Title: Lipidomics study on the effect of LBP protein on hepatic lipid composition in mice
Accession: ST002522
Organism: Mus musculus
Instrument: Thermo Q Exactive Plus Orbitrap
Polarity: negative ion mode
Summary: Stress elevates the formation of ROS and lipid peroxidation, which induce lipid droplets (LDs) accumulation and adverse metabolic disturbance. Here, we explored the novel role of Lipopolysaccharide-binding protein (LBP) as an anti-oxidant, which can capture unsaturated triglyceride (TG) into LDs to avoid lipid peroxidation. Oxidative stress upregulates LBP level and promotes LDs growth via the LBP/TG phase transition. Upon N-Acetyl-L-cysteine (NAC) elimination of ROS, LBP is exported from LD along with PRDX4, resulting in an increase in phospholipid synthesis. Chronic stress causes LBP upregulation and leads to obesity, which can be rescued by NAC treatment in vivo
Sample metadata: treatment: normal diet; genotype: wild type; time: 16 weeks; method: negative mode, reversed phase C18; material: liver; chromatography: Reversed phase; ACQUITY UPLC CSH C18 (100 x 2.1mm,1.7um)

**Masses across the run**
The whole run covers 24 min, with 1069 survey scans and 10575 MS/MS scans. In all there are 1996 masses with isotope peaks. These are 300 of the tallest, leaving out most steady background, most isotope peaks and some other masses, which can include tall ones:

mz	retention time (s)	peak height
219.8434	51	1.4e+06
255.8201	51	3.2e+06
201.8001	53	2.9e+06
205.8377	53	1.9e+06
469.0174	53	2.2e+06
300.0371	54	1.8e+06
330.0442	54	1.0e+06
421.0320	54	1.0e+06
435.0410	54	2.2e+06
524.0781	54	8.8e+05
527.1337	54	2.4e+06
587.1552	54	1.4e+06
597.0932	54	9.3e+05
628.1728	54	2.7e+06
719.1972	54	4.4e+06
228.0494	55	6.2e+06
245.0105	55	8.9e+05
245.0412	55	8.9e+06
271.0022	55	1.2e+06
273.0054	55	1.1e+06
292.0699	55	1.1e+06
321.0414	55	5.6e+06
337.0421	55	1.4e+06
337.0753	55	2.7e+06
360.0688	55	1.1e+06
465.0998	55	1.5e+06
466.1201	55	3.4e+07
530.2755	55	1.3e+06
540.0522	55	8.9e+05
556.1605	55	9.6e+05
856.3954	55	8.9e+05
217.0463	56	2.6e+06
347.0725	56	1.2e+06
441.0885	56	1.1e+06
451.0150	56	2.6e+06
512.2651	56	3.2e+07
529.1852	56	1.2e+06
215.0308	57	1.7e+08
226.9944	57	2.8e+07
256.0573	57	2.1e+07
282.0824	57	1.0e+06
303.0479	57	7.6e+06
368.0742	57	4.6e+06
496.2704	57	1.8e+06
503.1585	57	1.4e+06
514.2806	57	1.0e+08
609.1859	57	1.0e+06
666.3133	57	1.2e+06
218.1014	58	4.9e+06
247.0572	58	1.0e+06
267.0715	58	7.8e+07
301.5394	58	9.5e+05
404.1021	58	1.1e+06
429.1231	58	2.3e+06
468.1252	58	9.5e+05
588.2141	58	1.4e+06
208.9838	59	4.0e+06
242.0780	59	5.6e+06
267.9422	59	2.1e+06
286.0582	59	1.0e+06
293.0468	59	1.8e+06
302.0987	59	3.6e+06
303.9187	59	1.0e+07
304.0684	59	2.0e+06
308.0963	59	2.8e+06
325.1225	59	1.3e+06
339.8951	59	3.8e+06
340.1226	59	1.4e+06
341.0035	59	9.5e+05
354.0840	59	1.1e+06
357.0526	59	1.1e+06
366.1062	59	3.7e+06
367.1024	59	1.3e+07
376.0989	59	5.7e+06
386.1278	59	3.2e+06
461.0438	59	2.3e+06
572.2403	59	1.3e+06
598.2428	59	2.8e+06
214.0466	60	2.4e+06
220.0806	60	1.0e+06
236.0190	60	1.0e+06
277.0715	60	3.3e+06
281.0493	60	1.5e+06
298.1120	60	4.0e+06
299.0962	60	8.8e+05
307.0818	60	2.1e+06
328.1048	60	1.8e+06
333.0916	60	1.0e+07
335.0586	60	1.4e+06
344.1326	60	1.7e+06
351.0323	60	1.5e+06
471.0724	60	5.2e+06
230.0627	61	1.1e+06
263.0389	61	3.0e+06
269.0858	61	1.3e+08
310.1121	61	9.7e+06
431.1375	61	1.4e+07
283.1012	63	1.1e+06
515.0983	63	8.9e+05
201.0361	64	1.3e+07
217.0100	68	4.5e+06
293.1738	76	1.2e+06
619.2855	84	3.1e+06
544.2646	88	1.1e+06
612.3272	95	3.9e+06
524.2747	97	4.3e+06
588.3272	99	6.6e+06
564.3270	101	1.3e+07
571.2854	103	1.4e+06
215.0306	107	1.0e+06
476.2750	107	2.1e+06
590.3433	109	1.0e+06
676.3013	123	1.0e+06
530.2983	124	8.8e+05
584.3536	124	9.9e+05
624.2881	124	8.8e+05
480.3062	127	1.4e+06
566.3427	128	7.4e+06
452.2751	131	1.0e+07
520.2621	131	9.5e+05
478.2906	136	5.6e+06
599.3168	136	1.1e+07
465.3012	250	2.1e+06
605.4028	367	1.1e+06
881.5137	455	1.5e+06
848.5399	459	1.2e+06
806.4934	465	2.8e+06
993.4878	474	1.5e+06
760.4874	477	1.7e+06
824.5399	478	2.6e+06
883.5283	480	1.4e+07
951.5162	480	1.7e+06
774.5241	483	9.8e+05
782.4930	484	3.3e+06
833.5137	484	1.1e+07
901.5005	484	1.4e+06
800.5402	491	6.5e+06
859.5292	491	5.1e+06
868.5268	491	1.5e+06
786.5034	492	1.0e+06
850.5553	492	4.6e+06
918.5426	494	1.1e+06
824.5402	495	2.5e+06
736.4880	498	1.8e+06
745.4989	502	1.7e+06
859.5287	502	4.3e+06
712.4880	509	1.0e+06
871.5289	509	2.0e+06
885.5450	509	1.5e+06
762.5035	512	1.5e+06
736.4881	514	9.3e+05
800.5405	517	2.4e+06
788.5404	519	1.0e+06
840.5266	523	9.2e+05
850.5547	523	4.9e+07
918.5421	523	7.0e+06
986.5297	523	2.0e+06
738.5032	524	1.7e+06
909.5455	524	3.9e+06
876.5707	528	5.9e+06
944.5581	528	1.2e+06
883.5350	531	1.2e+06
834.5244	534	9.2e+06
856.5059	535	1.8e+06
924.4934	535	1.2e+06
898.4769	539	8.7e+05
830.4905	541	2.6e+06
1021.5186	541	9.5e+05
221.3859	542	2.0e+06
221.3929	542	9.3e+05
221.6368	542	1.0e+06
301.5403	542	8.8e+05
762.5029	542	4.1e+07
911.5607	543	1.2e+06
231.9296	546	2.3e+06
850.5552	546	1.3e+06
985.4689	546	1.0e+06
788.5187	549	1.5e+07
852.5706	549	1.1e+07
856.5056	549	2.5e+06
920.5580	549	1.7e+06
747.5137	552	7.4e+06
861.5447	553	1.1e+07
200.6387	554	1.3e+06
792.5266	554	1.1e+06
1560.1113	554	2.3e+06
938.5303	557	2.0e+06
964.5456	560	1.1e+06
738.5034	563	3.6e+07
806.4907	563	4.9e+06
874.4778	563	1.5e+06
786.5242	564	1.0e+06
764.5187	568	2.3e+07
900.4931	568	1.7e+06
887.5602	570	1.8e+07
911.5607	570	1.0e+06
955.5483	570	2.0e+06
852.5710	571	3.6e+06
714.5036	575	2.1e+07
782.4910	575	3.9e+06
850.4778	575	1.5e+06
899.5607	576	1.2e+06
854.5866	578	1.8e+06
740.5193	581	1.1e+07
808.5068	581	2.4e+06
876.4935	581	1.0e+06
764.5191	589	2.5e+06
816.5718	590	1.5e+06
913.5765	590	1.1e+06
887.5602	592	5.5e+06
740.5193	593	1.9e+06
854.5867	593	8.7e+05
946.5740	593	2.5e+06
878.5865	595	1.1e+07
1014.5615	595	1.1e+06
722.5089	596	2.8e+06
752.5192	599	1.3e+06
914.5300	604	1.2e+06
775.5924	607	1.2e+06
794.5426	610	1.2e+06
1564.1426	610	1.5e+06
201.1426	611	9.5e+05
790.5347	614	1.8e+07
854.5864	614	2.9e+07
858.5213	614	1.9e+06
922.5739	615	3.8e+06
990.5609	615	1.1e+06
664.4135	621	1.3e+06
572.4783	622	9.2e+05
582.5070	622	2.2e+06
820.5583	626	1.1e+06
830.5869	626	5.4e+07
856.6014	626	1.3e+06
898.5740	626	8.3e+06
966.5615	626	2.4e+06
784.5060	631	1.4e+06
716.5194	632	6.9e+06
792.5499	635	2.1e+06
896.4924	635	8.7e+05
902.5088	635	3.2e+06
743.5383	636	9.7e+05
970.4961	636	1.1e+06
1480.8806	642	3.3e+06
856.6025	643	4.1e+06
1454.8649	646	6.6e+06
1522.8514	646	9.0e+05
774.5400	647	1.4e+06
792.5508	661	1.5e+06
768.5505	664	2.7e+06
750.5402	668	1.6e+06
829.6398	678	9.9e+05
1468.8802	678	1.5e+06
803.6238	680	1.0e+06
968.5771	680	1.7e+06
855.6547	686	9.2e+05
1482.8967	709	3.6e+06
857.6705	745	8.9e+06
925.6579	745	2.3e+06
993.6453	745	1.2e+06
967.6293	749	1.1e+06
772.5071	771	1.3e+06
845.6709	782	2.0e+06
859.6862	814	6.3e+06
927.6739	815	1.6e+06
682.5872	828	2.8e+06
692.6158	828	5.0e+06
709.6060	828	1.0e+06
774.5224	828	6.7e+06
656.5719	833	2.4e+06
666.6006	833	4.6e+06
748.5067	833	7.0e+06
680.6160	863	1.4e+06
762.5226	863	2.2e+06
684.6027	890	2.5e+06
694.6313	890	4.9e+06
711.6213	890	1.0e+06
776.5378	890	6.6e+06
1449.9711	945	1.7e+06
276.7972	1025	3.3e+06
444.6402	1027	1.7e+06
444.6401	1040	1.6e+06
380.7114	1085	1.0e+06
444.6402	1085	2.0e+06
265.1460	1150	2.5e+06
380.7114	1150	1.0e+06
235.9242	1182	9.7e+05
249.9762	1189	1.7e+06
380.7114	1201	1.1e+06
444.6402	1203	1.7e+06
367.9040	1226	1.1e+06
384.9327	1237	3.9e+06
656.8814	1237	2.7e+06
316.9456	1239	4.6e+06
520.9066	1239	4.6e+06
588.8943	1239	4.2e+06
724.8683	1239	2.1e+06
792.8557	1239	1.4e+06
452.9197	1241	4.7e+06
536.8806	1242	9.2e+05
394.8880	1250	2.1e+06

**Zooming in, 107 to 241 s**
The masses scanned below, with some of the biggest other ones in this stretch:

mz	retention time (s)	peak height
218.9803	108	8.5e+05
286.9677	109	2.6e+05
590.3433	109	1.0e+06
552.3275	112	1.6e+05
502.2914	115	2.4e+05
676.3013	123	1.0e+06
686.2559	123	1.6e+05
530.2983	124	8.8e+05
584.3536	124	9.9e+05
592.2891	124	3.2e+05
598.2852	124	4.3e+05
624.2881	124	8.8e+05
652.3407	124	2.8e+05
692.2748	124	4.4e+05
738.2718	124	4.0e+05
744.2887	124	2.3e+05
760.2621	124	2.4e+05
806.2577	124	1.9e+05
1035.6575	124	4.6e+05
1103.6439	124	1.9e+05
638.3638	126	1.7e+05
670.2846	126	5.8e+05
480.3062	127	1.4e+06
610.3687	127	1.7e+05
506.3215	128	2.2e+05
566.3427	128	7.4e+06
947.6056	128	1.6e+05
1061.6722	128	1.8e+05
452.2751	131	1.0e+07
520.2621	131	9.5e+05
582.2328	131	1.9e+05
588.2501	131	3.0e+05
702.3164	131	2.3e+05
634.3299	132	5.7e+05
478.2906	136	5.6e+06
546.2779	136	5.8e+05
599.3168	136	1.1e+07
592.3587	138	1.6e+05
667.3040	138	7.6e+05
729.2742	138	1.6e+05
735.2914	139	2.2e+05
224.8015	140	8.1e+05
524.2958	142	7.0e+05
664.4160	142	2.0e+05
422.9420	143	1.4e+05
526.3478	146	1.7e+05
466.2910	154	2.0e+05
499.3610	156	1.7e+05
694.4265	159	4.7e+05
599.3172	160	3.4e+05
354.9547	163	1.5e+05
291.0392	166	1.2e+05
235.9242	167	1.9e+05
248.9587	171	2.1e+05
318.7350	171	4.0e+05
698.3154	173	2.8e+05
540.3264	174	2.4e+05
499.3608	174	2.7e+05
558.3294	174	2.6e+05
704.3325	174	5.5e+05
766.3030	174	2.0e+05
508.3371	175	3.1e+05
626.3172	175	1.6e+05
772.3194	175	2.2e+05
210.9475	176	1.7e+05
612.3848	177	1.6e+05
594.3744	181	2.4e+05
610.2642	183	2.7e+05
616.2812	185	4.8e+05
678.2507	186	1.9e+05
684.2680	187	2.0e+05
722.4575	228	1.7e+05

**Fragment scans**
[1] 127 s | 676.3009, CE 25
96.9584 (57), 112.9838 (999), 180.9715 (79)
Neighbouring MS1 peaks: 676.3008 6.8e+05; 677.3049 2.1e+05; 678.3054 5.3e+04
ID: Formula candidates: C38H47FN3O3S2-, score 0.29. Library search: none.

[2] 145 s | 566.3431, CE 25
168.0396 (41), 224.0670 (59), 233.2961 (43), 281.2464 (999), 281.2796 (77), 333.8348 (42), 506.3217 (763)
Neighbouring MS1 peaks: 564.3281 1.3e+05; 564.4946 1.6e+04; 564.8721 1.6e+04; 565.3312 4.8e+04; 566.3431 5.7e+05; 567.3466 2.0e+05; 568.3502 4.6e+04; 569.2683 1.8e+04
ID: [M+HCOO]- of LPC 18:1, C26H52NO7P (rule-based lipid annotation).
Assigned peaks:
- 224.0670 C7H15NO5P-
- 281.2464 C18H33O2-
- 506.3217 C25H49NO7P- loss of C2H4O2

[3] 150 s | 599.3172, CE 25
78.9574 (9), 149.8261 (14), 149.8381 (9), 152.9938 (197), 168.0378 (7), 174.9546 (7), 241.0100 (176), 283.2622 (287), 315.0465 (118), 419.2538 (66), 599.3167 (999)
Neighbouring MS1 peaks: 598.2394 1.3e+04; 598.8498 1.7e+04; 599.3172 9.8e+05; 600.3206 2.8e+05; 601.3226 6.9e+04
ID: Lipid: LPI 18:0 (C27H53O12P, [M-H]-).
Assigned peaks:
- 152.9938 C3H6O5P-
- 241.0100 C6H10O8P-
- 283.2622 C18H35O2-
- 315.0465 C9H16O10P-
- 419.2538 C21H40O6P-
- 599.3167 C27H52O12P- precursor

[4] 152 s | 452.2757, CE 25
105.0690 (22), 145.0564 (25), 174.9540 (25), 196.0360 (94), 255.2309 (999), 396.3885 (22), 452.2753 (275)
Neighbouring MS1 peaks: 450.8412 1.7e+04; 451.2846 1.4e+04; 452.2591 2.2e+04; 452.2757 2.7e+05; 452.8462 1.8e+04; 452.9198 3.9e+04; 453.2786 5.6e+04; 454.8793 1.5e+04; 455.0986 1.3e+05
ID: Level 3: LPE 16:0 | C21H44NO7P | [M-H]-.
Assigned peaks:
- 196.0360 C5H11NO5P-
- 255.2309 C16H31O2-
- 452.2753 C21H43NO7P- precursor

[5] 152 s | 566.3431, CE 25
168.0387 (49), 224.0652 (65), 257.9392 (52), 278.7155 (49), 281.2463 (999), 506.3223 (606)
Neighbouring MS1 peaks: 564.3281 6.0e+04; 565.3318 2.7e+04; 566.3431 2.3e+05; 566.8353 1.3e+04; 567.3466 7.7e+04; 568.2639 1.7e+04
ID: LPC 18:1, C26H52NO7P, [M+HCOO]-; lysophosphatidylcholine by its class-specific fragments.
Assigned peaks:
- 281.2463 C18H33O2-
- 506.3223 C25H49NO7P- loss of C2H4O2

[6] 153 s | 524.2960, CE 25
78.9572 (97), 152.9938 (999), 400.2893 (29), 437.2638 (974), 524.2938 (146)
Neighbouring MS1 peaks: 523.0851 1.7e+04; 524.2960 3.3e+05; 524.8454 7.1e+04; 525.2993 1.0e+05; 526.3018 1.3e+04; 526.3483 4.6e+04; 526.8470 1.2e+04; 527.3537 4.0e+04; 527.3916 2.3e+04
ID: Ion formula C24H47NO9P-; adduct and structure open. Confidence 1.00.
Assigned peaks:
- 152.9938 C3H6O5P-
- 437.2638 C21H42O7P- loss of C3H5NO2
- 524.2938 C24H47NO9P- precursor

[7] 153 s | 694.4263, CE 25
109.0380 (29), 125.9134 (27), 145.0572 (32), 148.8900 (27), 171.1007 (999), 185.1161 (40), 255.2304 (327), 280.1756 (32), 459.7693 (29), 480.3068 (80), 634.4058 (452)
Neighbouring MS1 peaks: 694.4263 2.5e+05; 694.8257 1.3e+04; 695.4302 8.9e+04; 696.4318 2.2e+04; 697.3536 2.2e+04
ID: Lipid PC 25:1;O (C33H64NO9P, [M+HCOO]-); chains and positions are not fixed. Confidence 0.99.
Assigned peaks:
- 171.1007 C9H15O3-
- 185.1161 C10H17O3-
- 255.2304 C16H31O2-
- 480.3068 C23H47NO7P-
- 634.4058 C32H61NO9P- loss of C2H4O2

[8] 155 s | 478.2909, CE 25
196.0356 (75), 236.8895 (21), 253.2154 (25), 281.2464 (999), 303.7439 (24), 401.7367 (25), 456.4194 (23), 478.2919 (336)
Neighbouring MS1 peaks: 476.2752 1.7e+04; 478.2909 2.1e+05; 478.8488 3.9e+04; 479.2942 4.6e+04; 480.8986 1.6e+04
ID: LPE 18:1, C23H46NO7P, [M-H]-; lysophosphatidylethanolamine by its class-specific fragments.
Assigned peaks:
- 196.0356 C5H11NO5P-
- 281.2464 C18H33O2-
- 478.2919 C23H45NO7P- precursor

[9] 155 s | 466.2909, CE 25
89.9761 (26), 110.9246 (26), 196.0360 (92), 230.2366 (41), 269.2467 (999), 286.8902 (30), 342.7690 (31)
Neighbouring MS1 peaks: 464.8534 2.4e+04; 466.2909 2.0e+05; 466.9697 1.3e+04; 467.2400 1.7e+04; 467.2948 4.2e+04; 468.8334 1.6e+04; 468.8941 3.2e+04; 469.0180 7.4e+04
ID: Fragments are those of a lysophosphatidylethanolamine. Mass fits LPE 17:0, C22H46NO7P, as [M-H]-.
Assigned peaks:
- 196.0360 C5H11NO5P-
- 269.2467 C17H33O2-

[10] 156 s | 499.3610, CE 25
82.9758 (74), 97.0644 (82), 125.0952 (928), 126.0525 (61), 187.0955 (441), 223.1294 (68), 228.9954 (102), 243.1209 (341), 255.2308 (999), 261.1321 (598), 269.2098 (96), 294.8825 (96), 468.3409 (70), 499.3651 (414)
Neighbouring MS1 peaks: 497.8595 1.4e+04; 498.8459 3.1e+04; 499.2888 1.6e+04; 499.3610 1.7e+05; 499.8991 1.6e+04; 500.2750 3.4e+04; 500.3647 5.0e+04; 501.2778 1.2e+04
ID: Ion formula C28H51O7-; adduct and structure open. Confidence 1.00.
Assigned peaks:
- 97.0644 C6H9O-
- 125.0952 C8H13O-
- 187.0955 C9H15O4-
- 243.1209 C12H19O5-
- 255.2308 C16H31O2-
- 261.1321 C12H21O6-
- 269.2098 C16H29O3-
- 499.3651 C28H51O7- precursor

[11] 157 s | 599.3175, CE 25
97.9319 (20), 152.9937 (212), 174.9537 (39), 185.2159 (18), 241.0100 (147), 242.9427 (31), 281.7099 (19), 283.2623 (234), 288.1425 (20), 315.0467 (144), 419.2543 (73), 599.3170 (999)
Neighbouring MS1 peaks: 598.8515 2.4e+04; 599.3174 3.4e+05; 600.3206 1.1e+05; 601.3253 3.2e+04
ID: Lipid: LPI 18:0 (C27H53O12P, [M-H]-).
Assigned peaks:
- 152.9937 C3H6O5P-
- 241.0100 C6H10O8P-
- 283.2623 C18H35O2-
- 315.0467 C9H16O10P-
- 419.2543 C21H40O6P-
- 599.3170 C27H52O12P- precursor

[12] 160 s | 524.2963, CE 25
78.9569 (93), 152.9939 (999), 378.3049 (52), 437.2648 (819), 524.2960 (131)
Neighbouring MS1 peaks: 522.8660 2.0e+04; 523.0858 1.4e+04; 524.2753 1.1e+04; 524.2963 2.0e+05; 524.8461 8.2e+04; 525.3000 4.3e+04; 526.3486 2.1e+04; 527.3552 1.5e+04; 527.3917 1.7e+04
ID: Ion formula C24H47NO9P-; adduct and structure open. Confidence 1.00.
Assigned peaks:
- 152.9939 C3H6O5P-
- 437.2648 C21H42O7P- loss of C3H5NO2
- 524.2960 C24H47NO9P- precursor

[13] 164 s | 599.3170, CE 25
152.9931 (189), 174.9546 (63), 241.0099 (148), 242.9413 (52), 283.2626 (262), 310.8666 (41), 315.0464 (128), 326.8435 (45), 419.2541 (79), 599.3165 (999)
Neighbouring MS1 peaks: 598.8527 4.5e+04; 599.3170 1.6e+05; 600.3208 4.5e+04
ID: Level 3: LPI 18:0 | C27H53O12P | [M-H]-.
Assigned peaks:
- 241.0099 C6H10O8P-
- 283.2626 C18H35O2-
- 315.0464 C9H16O10P-
- 419.2541 C21H40O6P-
- 599.3165 C27H52O12P- precursor

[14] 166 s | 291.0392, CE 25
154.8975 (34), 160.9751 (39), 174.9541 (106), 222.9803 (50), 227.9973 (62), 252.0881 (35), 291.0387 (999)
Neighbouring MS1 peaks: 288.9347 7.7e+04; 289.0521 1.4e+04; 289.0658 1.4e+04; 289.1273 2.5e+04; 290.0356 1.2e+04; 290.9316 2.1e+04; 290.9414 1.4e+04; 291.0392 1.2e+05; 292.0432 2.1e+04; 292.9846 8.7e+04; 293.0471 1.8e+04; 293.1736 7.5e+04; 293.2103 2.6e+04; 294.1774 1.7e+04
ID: Reads as inorganic or metal-containing ion. Confidence 0.80.

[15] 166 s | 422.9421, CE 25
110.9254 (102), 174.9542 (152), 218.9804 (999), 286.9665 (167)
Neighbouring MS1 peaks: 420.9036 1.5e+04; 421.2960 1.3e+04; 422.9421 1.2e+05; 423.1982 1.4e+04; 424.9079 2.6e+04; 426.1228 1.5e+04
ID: Reads as inorganic or metal-containing ion. Confidence 0.80.

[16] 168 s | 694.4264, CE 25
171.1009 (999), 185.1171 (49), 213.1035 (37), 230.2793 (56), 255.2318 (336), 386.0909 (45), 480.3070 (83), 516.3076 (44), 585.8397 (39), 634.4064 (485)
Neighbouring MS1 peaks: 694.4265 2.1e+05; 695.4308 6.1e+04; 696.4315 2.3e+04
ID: Lipid PC 25:1;O (C33H64NO9P, [M+HCOO]-); chains and positions are not fixed. Confidence 0.99.
Assigned peaks:
- 171.1009 C9H15O3-
- 185.1171 C10H17O3-
- 255.2318 C16H31O2-
- 480.3070 C23H47NO7P-

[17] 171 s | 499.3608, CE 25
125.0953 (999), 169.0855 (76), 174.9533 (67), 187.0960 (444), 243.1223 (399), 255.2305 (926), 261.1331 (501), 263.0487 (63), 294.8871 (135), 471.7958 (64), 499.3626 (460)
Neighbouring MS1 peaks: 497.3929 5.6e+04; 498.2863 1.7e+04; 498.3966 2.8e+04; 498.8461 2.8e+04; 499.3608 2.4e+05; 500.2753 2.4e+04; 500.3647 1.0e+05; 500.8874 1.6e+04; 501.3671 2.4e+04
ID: Ion formula C28H51O7-; adduct and structure open. Confidence 1.00. Likely class: Glycerolipids.
Assigned peaks:
- 125.0953 C8H13O-
- 169.0855 C9H13O3-
- 187.0960 C9H15O4-
- 243.1223 C12H19O5-
- 255.2305 C16H31O2-
- 261.1331 C12H21O6-
- 499.3626 C28H51O7- precursor

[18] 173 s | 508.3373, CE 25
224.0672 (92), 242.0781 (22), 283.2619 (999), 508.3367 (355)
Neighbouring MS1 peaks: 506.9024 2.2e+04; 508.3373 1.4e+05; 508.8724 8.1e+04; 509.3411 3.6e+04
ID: Likely formula C25H52NO7P ([M-H]-, ion C25H51NO7P-). Confidence 0.99. Likely class: Glycerophospholipids.
Ranked candidates for C25H52NO7P [M-H]-:
- CCCCCCCCCCCCCCCCCC(=O)OCC(O)COP(=O)(O)OCCN(C)C: 0.47
- something else: 0.53
Assigned peaks:
- 224.0672 C7H15NO5P-
- 283.2619 C18H35O2-
- 508.3367 C25H51NO7P- precursor

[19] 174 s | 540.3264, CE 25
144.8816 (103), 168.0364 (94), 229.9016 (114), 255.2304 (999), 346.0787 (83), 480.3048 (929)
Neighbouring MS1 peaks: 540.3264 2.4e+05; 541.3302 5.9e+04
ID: lysophosphatidylcholine; LPC 16:0; C24H50NO7P; [M+HCOO]-. Branching and the place of the chain on the backbone are not determined.
Assigned peaks:
- 255.2304 C16H31O2-
- 480.3048 C23H47NO7P- loss of C2H4O2

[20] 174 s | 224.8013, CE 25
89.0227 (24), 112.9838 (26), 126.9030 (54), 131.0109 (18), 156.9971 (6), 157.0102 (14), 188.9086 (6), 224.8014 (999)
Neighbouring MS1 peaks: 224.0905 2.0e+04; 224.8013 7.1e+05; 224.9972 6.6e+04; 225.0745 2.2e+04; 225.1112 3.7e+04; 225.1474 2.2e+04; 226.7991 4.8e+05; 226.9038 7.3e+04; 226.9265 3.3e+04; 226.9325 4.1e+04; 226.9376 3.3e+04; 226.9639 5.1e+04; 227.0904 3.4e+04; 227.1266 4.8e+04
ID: Reads as inorganic or metal-containing ion. This scan alone may not settle the call. Confidence 0.78.

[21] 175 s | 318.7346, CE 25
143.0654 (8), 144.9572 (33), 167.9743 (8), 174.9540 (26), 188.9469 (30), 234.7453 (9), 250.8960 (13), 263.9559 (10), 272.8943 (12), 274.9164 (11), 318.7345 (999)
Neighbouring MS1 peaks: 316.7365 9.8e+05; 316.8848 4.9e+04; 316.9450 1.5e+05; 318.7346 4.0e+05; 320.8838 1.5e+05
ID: Reads as inorganic or metal-containing ion. Confidence 0.80.

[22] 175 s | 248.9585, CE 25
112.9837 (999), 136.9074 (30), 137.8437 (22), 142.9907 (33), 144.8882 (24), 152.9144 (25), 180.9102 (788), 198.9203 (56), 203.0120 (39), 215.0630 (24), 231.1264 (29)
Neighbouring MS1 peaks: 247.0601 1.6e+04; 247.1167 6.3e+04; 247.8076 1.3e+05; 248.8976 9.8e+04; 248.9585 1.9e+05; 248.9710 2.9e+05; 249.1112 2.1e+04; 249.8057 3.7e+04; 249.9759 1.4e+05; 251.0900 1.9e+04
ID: Reads as inorganic or metal-containing ion. Confidence 0.80. The spectrum may be mixed.

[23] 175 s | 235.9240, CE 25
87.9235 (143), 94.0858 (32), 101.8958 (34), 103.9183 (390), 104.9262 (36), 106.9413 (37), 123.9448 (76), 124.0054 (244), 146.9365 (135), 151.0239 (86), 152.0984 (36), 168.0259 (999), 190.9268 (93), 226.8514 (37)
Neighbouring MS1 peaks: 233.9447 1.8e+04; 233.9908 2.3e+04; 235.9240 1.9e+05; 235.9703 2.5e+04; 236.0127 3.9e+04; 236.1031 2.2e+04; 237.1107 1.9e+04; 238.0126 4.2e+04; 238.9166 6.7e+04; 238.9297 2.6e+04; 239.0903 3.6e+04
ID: Reads as inorganic or metal-containing ion. This scan alone may not settle the call. Confidence 0.78.

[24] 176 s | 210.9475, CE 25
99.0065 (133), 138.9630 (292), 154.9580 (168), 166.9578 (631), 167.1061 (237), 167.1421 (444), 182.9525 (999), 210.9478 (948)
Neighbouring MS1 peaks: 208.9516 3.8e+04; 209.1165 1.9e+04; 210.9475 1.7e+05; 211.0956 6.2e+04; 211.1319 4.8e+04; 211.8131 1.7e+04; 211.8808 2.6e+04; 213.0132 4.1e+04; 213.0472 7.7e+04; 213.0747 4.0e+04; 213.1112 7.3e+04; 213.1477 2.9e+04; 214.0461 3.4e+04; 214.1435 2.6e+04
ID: Reads as inorganic or metal-containing ion. Confidence 0.80.

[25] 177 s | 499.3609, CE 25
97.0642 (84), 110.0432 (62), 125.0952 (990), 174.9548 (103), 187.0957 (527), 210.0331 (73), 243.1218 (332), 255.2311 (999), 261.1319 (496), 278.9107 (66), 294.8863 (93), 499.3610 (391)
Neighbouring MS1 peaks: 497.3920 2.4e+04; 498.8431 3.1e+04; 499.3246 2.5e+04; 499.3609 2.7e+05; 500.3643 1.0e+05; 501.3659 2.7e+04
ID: Ion formula C28H51O7-; adduct and structure open. Confidence 1.00.
Assigned peaks:
- 97.0642 C6H9O-
- 125.0952 C8H13O-
- 187.0957 C9H15O4-
- 243.1218 C12H19O5-
- 255.2311 C16H31O2-
- 261.1319 C12H21O6-
- 499.3610 C28H51O7- precursor

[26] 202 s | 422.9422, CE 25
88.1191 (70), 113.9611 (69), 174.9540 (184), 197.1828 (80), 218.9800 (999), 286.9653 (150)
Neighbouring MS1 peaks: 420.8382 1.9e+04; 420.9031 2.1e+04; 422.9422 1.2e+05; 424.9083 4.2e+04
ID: Reads as inorganic or metal-containing ion. Confidence 0.80.

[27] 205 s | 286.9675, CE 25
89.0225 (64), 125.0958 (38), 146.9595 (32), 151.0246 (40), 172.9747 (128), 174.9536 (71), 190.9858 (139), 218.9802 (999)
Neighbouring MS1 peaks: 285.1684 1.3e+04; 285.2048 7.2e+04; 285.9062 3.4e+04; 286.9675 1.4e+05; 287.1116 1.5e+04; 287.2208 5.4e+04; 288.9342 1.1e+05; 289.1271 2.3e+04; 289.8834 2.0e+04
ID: Reads as inorganic or metal-containing ion. Confidence 0.80.

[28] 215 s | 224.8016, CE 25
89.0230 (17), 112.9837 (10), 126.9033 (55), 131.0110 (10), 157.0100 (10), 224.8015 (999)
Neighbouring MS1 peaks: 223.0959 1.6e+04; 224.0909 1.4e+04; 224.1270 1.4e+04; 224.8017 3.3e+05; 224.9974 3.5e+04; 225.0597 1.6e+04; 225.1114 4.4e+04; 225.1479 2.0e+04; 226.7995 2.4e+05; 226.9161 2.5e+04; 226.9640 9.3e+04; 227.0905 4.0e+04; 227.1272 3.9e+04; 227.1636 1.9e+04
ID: Reads as inorganic or metal-containing ion. This scan alone may not settle the call. Confidence 0.78.

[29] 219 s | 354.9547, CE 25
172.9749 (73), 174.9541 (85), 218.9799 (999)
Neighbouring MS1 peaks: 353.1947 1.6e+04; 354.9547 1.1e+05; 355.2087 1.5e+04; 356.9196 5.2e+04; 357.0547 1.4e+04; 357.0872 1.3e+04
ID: Reads as inorganic or metal-containing ion. Confidence 0.80.

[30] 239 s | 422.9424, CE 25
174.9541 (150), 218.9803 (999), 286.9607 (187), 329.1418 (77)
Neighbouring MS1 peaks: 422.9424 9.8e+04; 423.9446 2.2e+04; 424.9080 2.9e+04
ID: Reads as inorganic or metal-containing ion. Confidence 0.80.

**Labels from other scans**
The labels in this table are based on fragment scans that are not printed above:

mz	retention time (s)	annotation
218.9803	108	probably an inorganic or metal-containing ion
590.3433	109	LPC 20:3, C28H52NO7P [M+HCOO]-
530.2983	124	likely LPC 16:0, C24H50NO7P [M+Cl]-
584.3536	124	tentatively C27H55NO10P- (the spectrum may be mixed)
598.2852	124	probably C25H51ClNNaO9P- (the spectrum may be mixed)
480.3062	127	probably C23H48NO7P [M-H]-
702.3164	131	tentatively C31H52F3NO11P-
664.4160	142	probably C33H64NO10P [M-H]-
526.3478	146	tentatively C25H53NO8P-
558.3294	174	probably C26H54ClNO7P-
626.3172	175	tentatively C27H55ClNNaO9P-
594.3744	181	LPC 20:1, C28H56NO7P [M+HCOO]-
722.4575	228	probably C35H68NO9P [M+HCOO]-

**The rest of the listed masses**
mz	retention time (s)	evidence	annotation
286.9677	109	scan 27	probably an inorganic or metal-containing ion
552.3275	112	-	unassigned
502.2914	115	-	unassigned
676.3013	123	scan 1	unassigned
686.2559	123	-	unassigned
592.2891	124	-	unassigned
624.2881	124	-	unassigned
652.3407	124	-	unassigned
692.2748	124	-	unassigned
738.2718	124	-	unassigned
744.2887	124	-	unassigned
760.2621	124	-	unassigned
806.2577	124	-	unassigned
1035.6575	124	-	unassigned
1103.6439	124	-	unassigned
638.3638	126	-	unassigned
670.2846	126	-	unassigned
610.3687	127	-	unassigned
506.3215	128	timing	probably an in-source fragment of the molecule that gives 566.3427 (LPC 18:1)
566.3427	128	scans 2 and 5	LPC 18:1, C26H52NO7P [M+HCOO]-
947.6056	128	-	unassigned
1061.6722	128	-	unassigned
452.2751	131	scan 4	LPE 16:0, C21H44NO7P [M-H]-
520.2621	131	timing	probably [M-H+HCOONa]- of the molecule that gives 452.2751 (LPE 16:0)
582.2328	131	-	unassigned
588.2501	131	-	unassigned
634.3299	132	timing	probably [M+HCOO+HCOONa]- of the molecule that gives 566.3427 (LPC 18:1)
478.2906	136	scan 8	LPE 18:1, C23H46NO7P [M-H]-
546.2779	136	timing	probably [M-H+HCOONa]- of the molecule that gives 478.2906 (LPE 18:1)
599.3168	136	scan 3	LPI 18:0, C27H53O12P [M-H]-
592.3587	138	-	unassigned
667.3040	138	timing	probably [M-H+HCOONa]- of the molecule that gives 599.3168 (LPI 18:0)
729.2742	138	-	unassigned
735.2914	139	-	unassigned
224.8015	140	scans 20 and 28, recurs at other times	probably an inorganic or metal-containing ion (perhaps background, or a peak's tail)
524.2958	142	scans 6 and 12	C24H47NO9P-
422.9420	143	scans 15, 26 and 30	probably an inorganic or metal-containing ion
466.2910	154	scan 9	LPE 17:0, C22H46NO7P [M-H]-
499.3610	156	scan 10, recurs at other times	C28H51O7- (perhaps background, or a peak's tail)
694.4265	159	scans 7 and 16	PC 25:1;O, C33H64NO9P [M+HCOO]-
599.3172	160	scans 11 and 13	LPI 18:0, C27H53O12P [M-H]-
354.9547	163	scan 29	probably an inorganic or metal-containing ion
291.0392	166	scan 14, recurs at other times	probably an inorganic or metal-containing ion (perhaps background, or a peak's tail)
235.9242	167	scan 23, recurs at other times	probably an inorganic or metal-containing ion (perhaps background, or a peak's tail)
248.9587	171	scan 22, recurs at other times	probably an inorganic or metal-containing ion (perhaps background, or a peak's tail)
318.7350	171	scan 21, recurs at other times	probably an inorganic or metal-containing ion (perhaps background, or a peak's tail)
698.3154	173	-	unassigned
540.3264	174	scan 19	LPC 16:0, C24H50NO7P [M+HCOO]-
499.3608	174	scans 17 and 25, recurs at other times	C28H51O7- (perhaps background, or a peak's tail)
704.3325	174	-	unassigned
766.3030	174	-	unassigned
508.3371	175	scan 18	probably C25H52NO7P [M-H]-
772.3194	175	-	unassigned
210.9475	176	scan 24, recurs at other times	probably an inorganic or metal-containing ion (perhaps background, or a peak's tail)
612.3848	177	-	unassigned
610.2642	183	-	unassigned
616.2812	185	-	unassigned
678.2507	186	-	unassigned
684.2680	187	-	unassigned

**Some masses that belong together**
- At 128 s, 3 masses probably come from one molecule, LPC 18:1 (C26H52NO7P): 566.3427 [M+HCOO]-, 634.3299 [M+HCOO+HCOONa]- and 506.3215 fragment.
- At 131 s, 2 masses probably come from one molecule, LPE 16:0 (C21H44NO7P): 452.2751 [M-H]- and 520.2621 [M-H+HCOONa]-.
- At 136 s, 2 masses probably come from one molecule, LPI 18:0 (C27H53O12P): 599.3168 [M-H]- and 667.3040 [M-H+HCOONa]-.
- At 136 s, 2 masses probably come from one molecule, LPE 18:1 (C23H46NO7P): 478.2906 [M-H]- and 546.2779 [M-H+HCOONa]-.